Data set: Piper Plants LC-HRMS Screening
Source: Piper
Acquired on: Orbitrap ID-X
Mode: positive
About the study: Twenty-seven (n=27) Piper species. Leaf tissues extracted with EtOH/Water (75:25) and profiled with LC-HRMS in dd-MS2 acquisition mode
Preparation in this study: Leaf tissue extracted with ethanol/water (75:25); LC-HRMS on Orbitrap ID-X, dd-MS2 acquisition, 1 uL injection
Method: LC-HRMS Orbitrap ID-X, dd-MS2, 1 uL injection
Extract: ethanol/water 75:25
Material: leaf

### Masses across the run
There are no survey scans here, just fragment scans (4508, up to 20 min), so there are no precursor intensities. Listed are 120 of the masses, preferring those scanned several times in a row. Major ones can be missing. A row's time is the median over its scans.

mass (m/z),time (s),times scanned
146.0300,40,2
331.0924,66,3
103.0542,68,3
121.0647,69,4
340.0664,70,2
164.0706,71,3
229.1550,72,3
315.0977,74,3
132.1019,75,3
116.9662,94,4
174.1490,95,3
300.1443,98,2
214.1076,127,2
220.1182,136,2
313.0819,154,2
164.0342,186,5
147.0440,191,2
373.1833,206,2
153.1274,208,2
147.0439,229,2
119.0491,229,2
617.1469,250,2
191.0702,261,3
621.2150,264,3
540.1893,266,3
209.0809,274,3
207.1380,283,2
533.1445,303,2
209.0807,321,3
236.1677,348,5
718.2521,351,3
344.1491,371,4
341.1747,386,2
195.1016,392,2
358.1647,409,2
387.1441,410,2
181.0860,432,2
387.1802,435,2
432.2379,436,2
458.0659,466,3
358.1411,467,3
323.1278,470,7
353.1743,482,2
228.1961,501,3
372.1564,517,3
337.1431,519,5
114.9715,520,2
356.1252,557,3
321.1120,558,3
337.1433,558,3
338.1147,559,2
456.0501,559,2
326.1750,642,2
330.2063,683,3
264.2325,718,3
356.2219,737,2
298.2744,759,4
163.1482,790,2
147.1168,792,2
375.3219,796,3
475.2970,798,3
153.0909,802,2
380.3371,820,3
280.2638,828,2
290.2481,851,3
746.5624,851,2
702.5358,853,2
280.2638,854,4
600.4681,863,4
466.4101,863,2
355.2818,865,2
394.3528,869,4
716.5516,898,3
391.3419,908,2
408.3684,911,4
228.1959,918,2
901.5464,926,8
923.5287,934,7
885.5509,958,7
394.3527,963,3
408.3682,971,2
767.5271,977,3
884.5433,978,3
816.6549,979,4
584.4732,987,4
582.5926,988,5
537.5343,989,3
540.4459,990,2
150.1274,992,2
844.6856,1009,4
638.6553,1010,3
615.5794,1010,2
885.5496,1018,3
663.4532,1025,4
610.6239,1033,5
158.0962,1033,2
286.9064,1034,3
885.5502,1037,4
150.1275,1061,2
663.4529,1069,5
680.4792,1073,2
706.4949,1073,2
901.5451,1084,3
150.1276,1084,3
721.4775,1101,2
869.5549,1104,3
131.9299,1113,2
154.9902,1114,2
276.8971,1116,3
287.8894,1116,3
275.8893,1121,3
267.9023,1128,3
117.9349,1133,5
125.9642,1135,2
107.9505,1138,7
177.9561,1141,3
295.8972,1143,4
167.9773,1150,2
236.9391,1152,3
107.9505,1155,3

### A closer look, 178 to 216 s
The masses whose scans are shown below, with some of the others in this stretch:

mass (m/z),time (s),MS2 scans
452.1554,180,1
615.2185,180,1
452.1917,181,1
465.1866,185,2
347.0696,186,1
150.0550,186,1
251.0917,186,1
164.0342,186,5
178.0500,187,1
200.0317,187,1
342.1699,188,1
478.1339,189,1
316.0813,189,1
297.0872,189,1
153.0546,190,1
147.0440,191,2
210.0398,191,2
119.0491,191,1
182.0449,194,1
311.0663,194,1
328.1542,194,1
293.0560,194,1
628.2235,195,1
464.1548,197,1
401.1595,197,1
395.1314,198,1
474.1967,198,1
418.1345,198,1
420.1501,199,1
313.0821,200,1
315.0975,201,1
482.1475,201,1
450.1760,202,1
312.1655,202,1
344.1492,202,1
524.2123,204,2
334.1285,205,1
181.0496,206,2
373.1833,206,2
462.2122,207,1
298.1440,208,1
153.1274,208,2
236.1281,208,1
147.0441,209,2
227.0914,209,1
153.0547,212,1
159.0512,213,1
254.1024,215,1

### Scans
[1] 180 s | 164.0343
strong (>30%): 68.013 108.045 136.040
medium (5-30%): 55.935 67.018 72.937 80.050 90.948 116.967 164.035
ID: The ion is C8H6NO3+.
Assigned peaks: 164.035: precursor; 136.040: C7H6NO2+ (CO lost); 108.045: C6H6NO+ (C2O2 lost); 80.050: C5H6N+ (C3O3 lost); 68.013: C3H2NO+ (C5H4O2 lost); 67.018: C4H3O+ (C4H3NO2 lost)

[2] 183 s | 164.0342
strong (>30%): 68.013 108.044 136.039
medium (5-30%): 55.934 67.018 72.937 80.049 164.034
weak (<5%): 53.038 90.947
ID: The ion is C8H6NO3+.
Assigned peaks: 164.034: precursor; 136.039: C7H6NO2+ (CO lost); 108.044: C6H6NO+ (C2O2 lost); 80.049: C5H6N+ (C3O3 lost); 68.013: C3H2NO+ (C5H4O2 lost); 67.018: C4H3O+ (C4H3NO2 lost)

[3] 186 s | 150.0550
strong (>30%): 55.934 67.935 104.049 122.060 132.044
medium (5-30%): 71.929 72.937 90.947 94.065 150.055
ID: Likely formula C8H7NO2 ([M+H]+, ion C8H8NO2+).
Chance of each structure for C8H7NO2 [M+H]+: 5,6-Dihydroxyindole, Oc1cc2cc[nH]c2cc1O 0.15; 3H-indole-2,3-diol, OC1=Nc2ccccc2C1O 0.04; something else 0.81
Assigned peaks: 150.055: precursor; 132.044: C8H6NO+ (H2O lost); 122.060: C7H8NO+ (CO lost); 104.049: C7H6N+ (CH2O2 lost); 94.065: C6H8N+ (C2O2 lost)

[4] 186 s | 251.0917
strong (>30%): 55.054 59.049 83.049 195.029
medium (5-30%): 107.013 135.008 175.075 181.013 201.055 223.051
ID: Likely formula C13H14O5 ([M+H]+, ion C13H15O5+).
Chance of each structure for C13H14O5 [M+H]+: Cyclolanceaefolic acid methyl ester, COC(=O)c1cc(O)c2c(c1)C(=O)CC(C)(C)O2 0.17; lanceaefolic acid methyl ester, COC(=O)c1cc(O)c(O)c(C(=O)C=C(C)C)c1 0.09; COC(=O)c1cc(O)cc2c1C(=O)CC(C)(C)O2 0.08; something else 0.66
Assigned peaks: 195.029: C9H7O5+ (C4H8 lost); 181.013: C8H5O5+ (C5H10 lost); 175.075: C11H11O2+ (C2H4O3 lost); 83.049: C5H7O+; 59.049: C3H7O+; 55.054: C4H7+

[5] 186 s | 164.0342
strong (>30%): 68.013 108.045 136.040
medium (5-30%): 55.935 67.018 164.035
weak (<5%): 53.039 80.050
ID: The ion is C8H6NO3+.
Assigned peaks: 164.035: precursor; 108.045: C6H6NO+ (C2O2 lost); 80.050: C5H6N+ (C3O3 lost); 68.013: C3H2NO+ (C5H4O2 lost); 67.018: C4H3O+ (C4H3NO2 lost)

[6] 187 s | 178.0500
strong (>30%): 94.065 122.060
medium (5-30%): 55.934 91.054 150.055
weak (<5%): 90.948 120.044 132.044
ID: The ion is C9H8NO3+.
Assigned peaks: 150.055: C8H8NO2+ (CO lost); 132.044: C8H6NO+ (CH2O2 lost); 122.060: C7H8NO+ (C2O2 lost); 120.044: C7H6NO+ (C2H2O2 lost); 94.065: C6H8N+ (C3O3 lost); 91.054: C7H7+ (C2HNO3 lost)

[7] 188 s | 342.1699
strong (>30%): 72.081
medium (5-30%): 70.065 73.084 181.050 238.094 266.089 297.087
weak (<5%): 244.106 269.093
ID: The ion is C20H24NO4+.
Assigned peaks: 181.050: C9H9O4+; 72.081: C4H10N+; 70.065: C4H8N+

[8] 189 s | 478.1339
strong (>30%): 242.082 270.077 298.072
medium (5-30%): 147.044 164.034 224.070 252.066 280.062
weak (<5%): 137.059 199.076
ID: The ion is C22H24NO11+.
Assigned peaks: 270.077: C15H12NO4+; 252.066: C15H10NO3+; 242.082: C14H12NO3+; 224.070: C14H10NO2+; 199.076: C13H11O2+; 164.034: C8H6NO3+; 147.044: C9H7O2+; 137.059: C8H9O2+

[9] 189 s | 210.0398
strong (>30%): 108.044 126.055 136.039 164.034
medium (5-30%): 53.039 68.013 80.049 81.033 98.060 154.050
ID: Likely formula C9H7NO5 ([M+H]+, ion C9H8NO5+).
Assigned peaks: 164.034: C8H6NO3+ (CH2O2 lost); 154.050: C7H8NO3+ (C2O2 lost); 136.039: C7H6NO2+ (C2H2O3 lost); 126.055: C6H8NO2+ (C3O3 lost); 108.044: C6H6NO+; 81.033: C5H5O+; 80.049: C5H6N+; 68.013: C3H2NO+; 53.039: C4H5+

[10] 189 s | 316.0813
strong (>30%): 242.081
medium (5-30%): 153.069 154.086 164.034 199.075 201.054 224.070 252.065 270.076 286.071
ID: Likely formula C16H13NO6 ([M+H]+, ion C16H14NO6+).
Assigned peaks: 286.071: C15H12NO5+ (CH2O lost); 270.076: C15H12NO4+ (CH2O2 lost); 252.065: C15H10NO3+ (CH2O2 + H2O lost); 242.081: C14H12NO3+ (C2H2O3 lost); 224.070: C14H10NO2+ (C2H4O4 lost); 201.054: C12H9O3+; 199.075: C13H11O2+; 164.034: C8H6NO3+; 153.069: C12H9+

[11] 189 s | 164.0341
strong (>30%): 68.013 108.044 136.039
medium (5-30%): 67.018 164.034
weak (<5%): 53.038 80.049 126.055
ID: The ion is C8H6NO3+.
Assigned peaks: 164.034: precursor; 136.039: C7H6NO2+ (CO lost); 108.044: C6H6NO+ (C2O2 lost); 80.049: C5H6N+ (C3O3 lost); 68.013: C3H2NO+ (C5H4O2 lost); 67.018: C4H3O+ (C4H3NO2 lost)

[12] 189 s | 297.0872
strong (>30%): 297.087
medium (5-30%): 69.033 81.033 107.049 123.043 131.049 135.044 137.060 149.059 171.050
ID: Best ion formula, uncertain: C16H13N2O4+.
Assigned peaks: 297.087: precursor; 149.059: C9H9O2+; 137.060: C8H9O2+; 135.044: C8H7O2+; 131.049: C9H7O+; 123.043: C7H7O2+; 107.049: C7H7O+; 81.033: C5H5O+; 69.033: C4H5O+

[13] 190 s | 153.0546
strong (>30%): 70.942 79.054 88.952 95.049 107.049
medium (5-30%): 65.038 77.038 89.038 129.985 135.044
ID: Likely formula C8H8O3 ([M+H]+, ion C8H9O3+).
Chance of each structure for C8H8O3 [M+H]+: 2',3'-Dihydroxyacetophenone, CC(=O)c1cccc(O)c1O 0.29; 2',4'-dihydroxyacetophenone, CC(=O)c1ccc(O)cc1O 0.16; 2,6-dihydroxyacetophenone, CC(=O)c1c(O)cccc1O 0.05; 3',4'-Dihydroxyacetophenone, CC(=O)c1ccc(O)c(O)c1 0.04; 5-acetyl-6-methylpyran-2-one, CC(=O)c1ccc(=O)oc1C 0.04; something else 0.42
Assigned peaks: 135.044: C8H7O2+ (H2O lost); 107.049: C7H7O+ (CH2O2 lost); 95.049: C6H7O+ (C2H2O2 lost); 89.038: C7H5+ (CH2O2 + H2O lost); 79.054: C6H7+ (C2H2O3 lost); 77.038: C6H5+ (C2H4O3 lost); 65.038: C5H5+ (C3H4O3 lost)

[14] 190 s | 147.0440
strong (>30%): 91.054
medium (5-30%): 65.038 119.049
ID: The ion is C9H7O2+.
Assigned peaks: 119.049: C8H7O+ (CO lost); 91.054: C7H7+ (C2O2 lost); 65.038: C5H5+ (C4H2O2 lost)

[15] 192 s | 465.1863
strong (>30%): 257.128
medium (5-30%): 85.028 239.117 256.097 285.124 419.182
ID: Ion C22H29N2O9+; neutral C22H28N2O9, RDBE 10; structure open.
Assigned peaks: 419.182: C21H27N2O7+ (CH2O2 lost); 285.124: C16H17N2O3+; 257.128: C15H17N2O2+; 256.097: C15H14NO3+; 239.117: C15H15N2O+; 85.028: C4H5O2+

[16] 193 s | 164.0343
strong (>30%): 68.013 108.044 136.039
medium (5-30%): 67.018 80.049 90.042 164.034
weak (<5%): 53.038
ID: The ion is C8H6NO3+.
Assigned peaks: 164.034: precursor; 136.039: C7H6NO2+ (CO lost); 108.044: C6H6NO+ (C2O2 lost); 80.049: C5H6N+ (C3O3 lost); 68.013: C3H2NO+ (C5H4O2 lost); 67.018: C4H3O+ (C4H3NO2 lost)

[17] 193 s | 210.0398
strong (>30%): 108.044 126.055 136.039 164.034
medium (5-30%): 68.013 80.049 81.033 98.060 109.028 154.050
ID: Likely formula C9H7NO5 ([M+H]+, ion C9H8NO5+).
Assigned peaks: 164.034: C8H6NO3+ (CH2O2 lost); 154.050: C7H8NO3+ (C2O2 lost); 136.039: C7H6NO2+ (C2H2O3 lost); 126.055: C6H8NO2+ (C3O3 lost); 109.028: C6H5O2+; 108.044: C6H6NO+; 81.033: C5H5O+; 80.049: C5H6N+; 68.013: C3H2NO+

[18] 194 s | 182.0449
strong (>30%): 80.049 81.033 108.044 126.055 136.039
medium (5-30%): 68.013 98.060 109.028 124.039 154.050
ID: Likely formula C8H7NO4 ([M+H]+, ion C8H8NO4+).
Chance of each structure for C8H7NO4 [M+H]+: O=C1Nc2ccc(O)cc2OC1O 0.23; something else 0.77
Assigned peaks: 154.050: C7H8NO3+ (CO lost); 136.039: C7H6NO2+ (CH2O2 lost); 126.055: C6H8NO2+ (C2O2 lost); 124.039: C6H6NO2+ (C2H2O2 lost); 109.028: C6H5O2+ (C2H3NO2 lost); 108.044: C6H6NO+ (C2H2O3 lost); 98.060: C5H8NO+ (C3O3 lost); 81.033: C5H5O+; 80.049: C5H6N+; 68.013: C3H2NO+

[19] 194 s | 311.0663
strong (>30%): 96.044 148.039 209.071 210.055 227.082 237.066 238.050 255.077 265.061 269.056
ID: Likely formula C16H10N2O5 ([M+H]+, ion C16H11N2O5+).
Assigned peaks: 269.056: C14H9N2O4+ (C2H2O lost); 265.061: C15H9N2O3+ (CH2O2 lost); 255.077: C14H11N2O3+ (C2O2 lost); 238.050: C14H8NO3+ (C2H3NO2 lost); 237.066: C14H9N2O2+ (C2H2O3 lost); 227.082: C13H11N2O2+ (C3O3 lost); 210.055: C13H8NO2+; 209.071: C13H9N2O+; 148.039: C8H6NO2+

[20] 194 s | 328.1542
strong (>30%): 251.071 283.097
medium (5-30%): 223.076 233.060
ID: The ion is C19H22NO4+.
Assigned peaks: 251.071: C16H11O3+; 233.060: C16H9O2+; 223.076: C15H11O2+

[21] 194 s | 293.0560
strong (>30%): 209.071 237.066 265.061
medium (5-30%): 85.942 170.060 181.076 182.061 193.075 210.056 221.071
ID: Comes out with scan 19, and the two masses fit one molecule, C16H10N2O5, as [M+H]+ there and [M+H-H2O]+ here. So this ion is probably C16H9N2O4+.
Chance of each structure for C16H8N2O4 [M+H]+: 6-(2,3-dioxo-1H-indol-6-yl)-1H-indole-2,3-dione, O=C1Nc2cc(-c3ccc4c(c3)NC(=O)C4=O)ccc2C1=O 0.05; 2-(5,6-dioxo-1H-indol-2-yl)-1H-indole-5,6-dione, O=C1C=c2cc(-c3cc4c([nH]3)=CC(=O)C(=O)C=4)[nH]c2=CC1=O 0.04; 5-(2,3-dioxo-1H-indol-5-yl)-1H-indole-2,3-dione, O=C1Nc2ccc(-c3ccc4c(c3)C(=O)C(=O)N4)cc2C1=O 0.04; something else 0.87
Assigned peaks: 265.061: C15H9N2O3+ (CO lost); 237.066: C14H9N2O2+ (C2O2 lost); 221.071: C14H9N2O+ (C2O3 lost); 209.071: C13H9N2O+ (C3O3 lost); 193.075: C13H9N2+ (C3O4 lost)

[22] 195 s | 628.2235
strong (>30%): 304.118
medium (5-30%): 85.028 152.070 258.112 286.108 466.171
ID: Likely formula C28H37NO15 ([M+H]+, ion C28H38NO15+).
Assigned peaks: 466.171: C22H28NO10+; 304.118: C16H18NO5+; 286.108: C16H16NO4+; 258.112: C15H16NO3+; 152.070: C8H10NO2+; 85.028: C4H5O2+

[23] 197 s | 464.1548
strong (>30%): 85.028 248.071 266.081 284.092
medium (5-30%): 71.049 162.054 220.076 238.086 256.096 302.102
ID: The ion is C22H26NO10+.
Assigned peaks: 302.102: C16H16NO5+; 284.092: C16H14NO4+; 266.081: C16H12NO3+; 256.096: C15H14NO3+; 248.071: C16H10NO2+; 238.086: C15H12NO2+; 220.076: C15H10NO+; 162.054: C9H8NO2+; 85.028: C4H5O2+; 71.049: C4H7O+

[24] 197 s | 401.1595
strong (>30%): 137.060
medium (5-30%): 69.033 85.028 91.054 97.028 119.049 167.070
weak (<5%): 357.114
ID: Best ion formula, uncertain: C22H25O7+.
Assigned peaks: 167.070: C9H11O3+; 137.060: C8H9O2+; 119.049: C8H7O+; 97.028: C5H5O2+; 91.054: C7H7+; 85.028: C4H5O2+; 69.033: C4H5O+

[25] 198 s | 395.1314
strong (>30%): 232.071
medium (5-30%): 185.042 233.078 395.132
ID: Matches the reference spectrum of Syringin. Formula C17H24O9, ion [M+Na]+, structure COc1cc(C=CCO)cc(OC)c1OC1OC(CO)C(O)C(O)C1O. Isomers are not excluded. Belongs to Organooxygen compounds.
Assigned peaks: 395.132: precursor; 233.078: C11H14NaO4+; 232.071: C11H13NaO4+•; 185.042: C6H10NaO5+

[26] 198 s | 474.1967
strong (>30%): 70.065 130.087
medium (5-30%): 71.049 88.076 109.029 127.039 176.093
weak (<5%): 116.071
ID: Best ion formula, uncertain: C21H32NO11+.
Assigned peaks: 130.087: C6H12NO2+; 127.039: C6H7O3+; 116.071: C5H10NO2+; 109.029: C6H5O2+; 88.076: C4H10NO+; 71.049: C4H7O+; 70.065: C4H8N+

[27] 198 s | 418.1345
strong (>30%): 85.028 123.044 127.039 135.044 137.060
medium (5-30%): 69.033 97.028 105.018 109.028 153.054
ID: Likely formula C17H20O11 ([M+NH4]+, ion C17H24NO11+).
Chance of each structure for C17H20O11 [M+NH4]+: O=C(O)CC(=O)OCC1OC2OCC(c3ccc(O)c(O)c3)OC2C(O)C1O (in silico) 0.14; something else 0.86
Assigned peaks: 153.054: C8H9O3+; 137.060: C8H9O2+; 135.044: C8H7O2+; 127.039: C6H7O3+; 123.044: C7H7O2+; 109.028: C6H5O2+; 105.018: C3H5O4+; 97.028: C5H5O2+; 85.028: C4H5O2+; 69.033: C4H5O+

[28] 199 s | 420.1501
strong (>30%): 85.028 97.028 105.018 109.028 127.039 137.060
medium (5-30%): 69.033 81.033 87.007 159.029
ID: Likely formula C17H22O11 ([M+NH4]+, ion C17H26NO11+).
Chance of each structure for C17H22O11 [M+NH4]+: O=C(O)CC(=O)OCC1OC(OCCc2ccc(O)c(O)c2)C(O)C(O)C1O (in silico) 0.13; something else 0.87
Assigned peaks: 159.029: C6H7O5+; 137.060: C8H9O2+; 127.039: C6H7O3+; 109.028: C6H5O2+; 105.018: C3H5O4+; 97.028: C5H5O2+; 87.007: C3H3O3+; 85.028: C4H5O2+; 81.033: C5H5O+; 69.033: C4H5O+

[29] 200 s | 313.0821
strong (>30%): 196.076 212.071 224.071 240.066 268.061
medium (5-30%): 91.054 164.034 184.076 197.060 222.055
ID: Likely formula C16H12N2O5 ([M+H]+, ion C16H13N2O5+).
Assigned peaks: 268.061: C15H10NO4+ (CH3NO lost); 240.066: C14H10NO3+ (C2H3NO2 lost); 224.071: C14H10NO2+ (C2H3NO3 lost); 222.055: C14H8NO2+ (C2H5NO3 lost); 212.071: C13H10NO2+; 197.060: C13H9O2+; 196.076: C13H10NO+; 184.076: C12H10NO+; 164.034: C8H6NO3+; 91.054: C7H7+

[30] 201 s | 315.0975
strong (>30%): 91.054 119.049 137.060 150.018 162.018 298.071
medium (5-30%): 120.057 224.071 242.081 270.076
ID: The ion is C16H15N2O5+.
Assigned peaks: 298.071: C16H12NO5+ (NH3 lost); 270.076: C15H12NO4+ (CH3NO lost); 242.081: C14H12NO3+ (C2H3NO2 lost); 224.071: C14H10NO2+ (C2H5NO3 lost); 150.018: C7H4NO3+; 137.060: C8H9O2+; 120.057: C8H8O+•; 119.049: C8H7O+; 91.054: C7H7+

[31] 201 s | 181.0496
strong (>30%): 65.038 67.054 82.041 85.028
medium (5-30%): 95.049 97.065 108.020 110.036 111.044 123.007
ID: The ion is C9H9O4+. Class: Benzene and substituted derivatives.
Assigned peaks: 111.044: C6H7O2+ (C3H2O2 lost); 110.036: C6H6O2+•; 108.020: C6H4O2+•; 97.065: C6H9O+ (C3O3 lost); 95.049: C6H7O+ (C3H2O3 lost); 85.028: C4H5O2+ (C5H4O2 lost); 67.054: C5H7+; 65.038: C5H5+

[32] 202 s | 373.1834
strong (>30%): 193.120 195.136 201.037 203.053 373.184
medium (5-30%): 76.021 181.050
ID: Likely formula C16H30O8 ([M+Na]+, ion C16H30NaO8+). Class: Fatty Acyls.
Assigned peaks: 373.184: precursor; 203.053: C6H12NaO6+; 201.037: C6H10NaO6+; 195.136: C10H20NaO2+; 193.120: C10H18NaO2+; 181.050: C9H9O4+

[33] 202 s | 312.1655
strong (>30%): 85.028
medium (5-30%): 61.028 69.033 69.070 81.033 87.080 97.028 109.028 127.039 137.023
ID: Likely formula C12H22O8 ([M+NH4]+, ion C12H26NO8+).
Assigned peaks: 137.023: C7H5O3+; 127.039: C6H7O3+; 109.028: C6H5O2+; 97.028: C5H5O2+; 87.080: C5H11O+; 85.028: C4H5O2+; 81.033: C5H5O+; 69.070: C5H9+; 69.033: C4H5O+; 61.028: C2H5O2+

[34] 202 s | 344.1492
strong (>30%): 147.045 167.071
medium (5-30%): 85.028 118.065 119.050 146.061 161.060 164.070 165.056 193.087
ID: Low-mass fragments fit 118.065 C8H8N+, 85.028 C4H5O2+.

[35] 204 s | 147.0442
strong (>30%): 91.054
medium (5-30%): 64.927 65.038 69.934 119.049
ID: The ion is C9H7O2+.
Assigned peaks: 119.049: C8H7O+ (CO lost); 91.054: C7H7+ (C2O2 lost); 65.038: C5H5+ (C4H2O2 lost)

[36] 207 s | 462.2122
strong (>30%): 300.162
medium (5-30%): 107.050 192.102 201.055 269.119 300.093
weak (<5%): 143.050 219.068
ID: The ion is C24H32NO8+. A better scan would help confirm this.

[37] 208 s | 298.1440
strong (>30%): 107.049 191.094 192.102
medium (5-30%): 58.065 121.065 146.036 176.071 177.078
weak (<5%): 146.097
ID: Likely formula C18H20NO3 ([M]+, ion C18H20NO3+).
Chance of each structure for C18H20NO3 [M]+: C[N+]1(C)C=Cc2cc(O)c(O)cc2C1Cc1ccc(O)cc1 0.50; something else 0.50
Assigned peaks: 192.102: C11H14NO2+; 191.094: C11H13NO2+•; 176.071: C10H10NO2+; 146.097: C10H12N+; 121.065: C8H9O+; 107.049: C7H7O+; 58.065: C3H8N+

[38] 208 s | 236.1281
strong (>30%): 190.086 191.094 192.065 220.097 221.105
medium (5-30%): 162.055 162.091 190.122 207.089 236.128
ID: The ion is C13H18NO3+.
Assigned peaks: 236.128: precursor; 221.105: C12H15NO3+•; 220.097: C12H14NO3+ (CH4 lost); 207.089: C11H13NO3+•; 192.065: C10H10NO3+ (C3H8 lost); 191.094: C11H13NO2+•; 190.122: C12H16NO+ (CH2O2 lost); 190.086: C11H12NO2+ (C2H6O lost); 162.091: C10H12NO+ (C3H6O2 lost); 162.055: C9H8NO2+ (C4H10O lost)

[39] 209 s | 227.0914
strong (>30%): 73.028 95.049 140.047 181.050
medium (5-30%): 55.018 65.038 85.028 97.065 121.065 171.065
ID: Tentatively COc1cc(C(=O)CCO)cc(OC)c1O (C11H14O5, [M+H]+). Class: Organooxygen compounds.
Chance of each structure for C11H14O5 [M+H]+: COc1cc(C(=O)CCO)cc(OC)c1O 0.64; something else 0.36
Assigned peaks: 181.050: C9H9O4+ (C2H6O lost); 171.065: C8H11O4+ (C3H4O lost); 140.047: C7H8O3+•; 121.065: C8H9O+; 97.065: C6H9O+; 95.049: C6H7O+; 85.028: C4H5O2+; 73.028: C3H5O2+; 65.038: C5H5+; 55.018: C3H3O+

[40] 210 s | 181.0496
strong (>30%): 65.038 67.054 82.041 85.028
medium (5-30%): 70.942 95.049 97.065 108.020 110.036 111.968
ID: The ion is C9H9O4+. Class: Benzene and substituted derivatives. Possibly formed in the source.
Assigned peaks: 110.036: C6H6O2+•; 108.020: C6H4O2+•; 97.065: C6H9O+ (C3O3 lost); 95.049: C6H7O+ (C3H2O3 lost); 85.028: C4H5O2+ (C5H4O2 lost); 67.054: C5H7+; 65.038: C5H5+

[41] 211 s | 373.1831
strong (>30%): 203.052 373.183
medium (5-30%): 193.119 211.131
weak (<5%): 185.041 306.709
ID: Likely formula C16H30O8 ([M+Na]+, ion C16H30NaO8+).
Chance of each structure for C16H30O8 [M+Na]+: C=CC(C)(CCC(O)C(C)(C)O)OC1OC(CO)C(O)C(O)C1O 0.08; p-Menthane-1,7,8-triol 8-glucoside, CC(C)(OC1OC(CO)C(O)C(O)C1O)C1CCC(O)(CO)CC1 0.05; C=CC(C)(O)CCC(O)C(C)(C)OC1OC(CO)C(O)C(O)C1O 0.04; p-Menthane-1,2,8-triol 8-glucoside, CC1(O)CCC(C(C)(C)OC2OC(CO)C(O)C(O)C2O)CC1O 0.03; something else 0.80
Assigned peaks: 373.183: precursor; 211.131: C10H20NaO3+; 203.052: C6H12NaO6+; 193.119: C10H18NaO2+; 185.041: C6H10NaO5+

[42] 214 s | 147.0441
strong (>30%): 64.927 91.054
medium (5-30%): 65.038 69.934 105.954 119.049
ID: The ion is C9H7O2+.
Assigned peaks: 119.049: C8H7O+ (CO lost); 91.054: C7H7+ (C2O2 lost); 65.038: C5H5+ (C4H2O2 lost)

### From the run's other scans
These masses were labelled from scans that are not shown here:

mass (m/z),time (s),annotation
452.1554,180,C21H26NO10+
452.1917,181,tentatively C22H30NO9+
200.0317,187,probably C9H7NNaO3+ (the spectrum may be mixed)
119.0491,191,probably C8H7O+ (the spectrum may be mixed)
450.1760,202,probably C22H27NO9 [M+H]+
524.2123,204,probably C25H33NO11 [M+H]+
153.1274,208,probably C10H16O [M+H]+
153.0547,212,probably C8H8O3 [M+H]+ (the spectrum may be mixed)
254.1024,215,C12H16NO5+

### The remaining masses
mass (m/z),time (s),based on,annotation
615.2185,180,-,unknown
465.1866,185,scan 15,C22H29N2O9+
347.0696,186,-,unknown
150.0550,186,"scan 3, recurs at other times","probably C8H7NO2 [M+H]+ (perhaps background, or a peak's tail)"
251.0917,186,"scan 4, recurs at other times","probably C13H14O5 [M+H]+ (perhaps background, or a peak's tail)"
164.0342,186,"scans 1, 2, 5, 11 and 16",C8H6NO3+
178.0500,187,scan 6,C9H8NO3+
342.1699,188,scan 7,C20H24NO4+
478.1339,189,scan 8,C22H24NO11+
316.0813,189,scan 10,probably C16H13NO6 [M+H]+
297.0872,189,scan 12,tentatively C16H13N2O4+
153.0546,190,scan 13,probably C8H8O3 [M+H]+
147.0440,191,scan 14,C9H7O2+
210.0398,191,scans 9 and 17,probably C9H7NO5 [M+H]+
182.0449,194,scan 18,probably C8H7NO4 [M+H]+
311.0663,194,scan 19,probably C16H10N2O5 [M+H]+
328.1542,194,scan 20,C19H22NO4+
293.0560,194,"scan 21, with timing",probably [M+H-H2O]+ of the molecule that gives 311.0663 (C16H10N2O5)
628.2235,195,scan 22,probably C28H37NO15 [M+H]+
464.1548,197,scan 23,C22H26NO10+
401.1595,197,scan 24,tentatively C22H25O7+
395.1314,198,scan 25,"putatively Syringin or an isomer, C17H24O9 [M+Na]+"
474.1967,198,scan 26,tentatively C21H32NO11+
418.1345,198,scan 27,probably C17H20O11 [M+NH4]+
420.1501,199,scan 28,probably C17H22O11 [M+NH4]+
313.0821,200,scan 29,probably C16H12N2O5 [M+H]+
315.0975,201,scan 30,C16H15N2O5+
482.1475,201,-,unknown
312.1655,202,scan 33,probably C12H22O8 [M+NH4]+
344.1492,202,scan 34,unknown
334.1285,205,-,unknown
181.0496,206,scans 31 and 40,C9H9O4+
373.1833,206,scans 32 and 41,probably C16H30O8 [M+Na]+
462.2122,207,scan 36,probably C24H32NO8+
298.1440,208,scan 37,probably C18H20NO3 [M]+
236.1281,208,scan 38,C13H18NO3+
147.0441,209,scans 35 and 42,C9H7O2+
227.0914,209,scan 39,"tentatively COc1cc(C(=O)CCO)cc(OC)c1O, C11H14O5 [M+H]+"
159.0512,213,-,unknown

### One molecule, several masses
- At 194 s, 2 masses probably come from one molecule, C16H10N2O5: 311.0663 [M+H]+ and 293.0560 [M+H-H2O]+.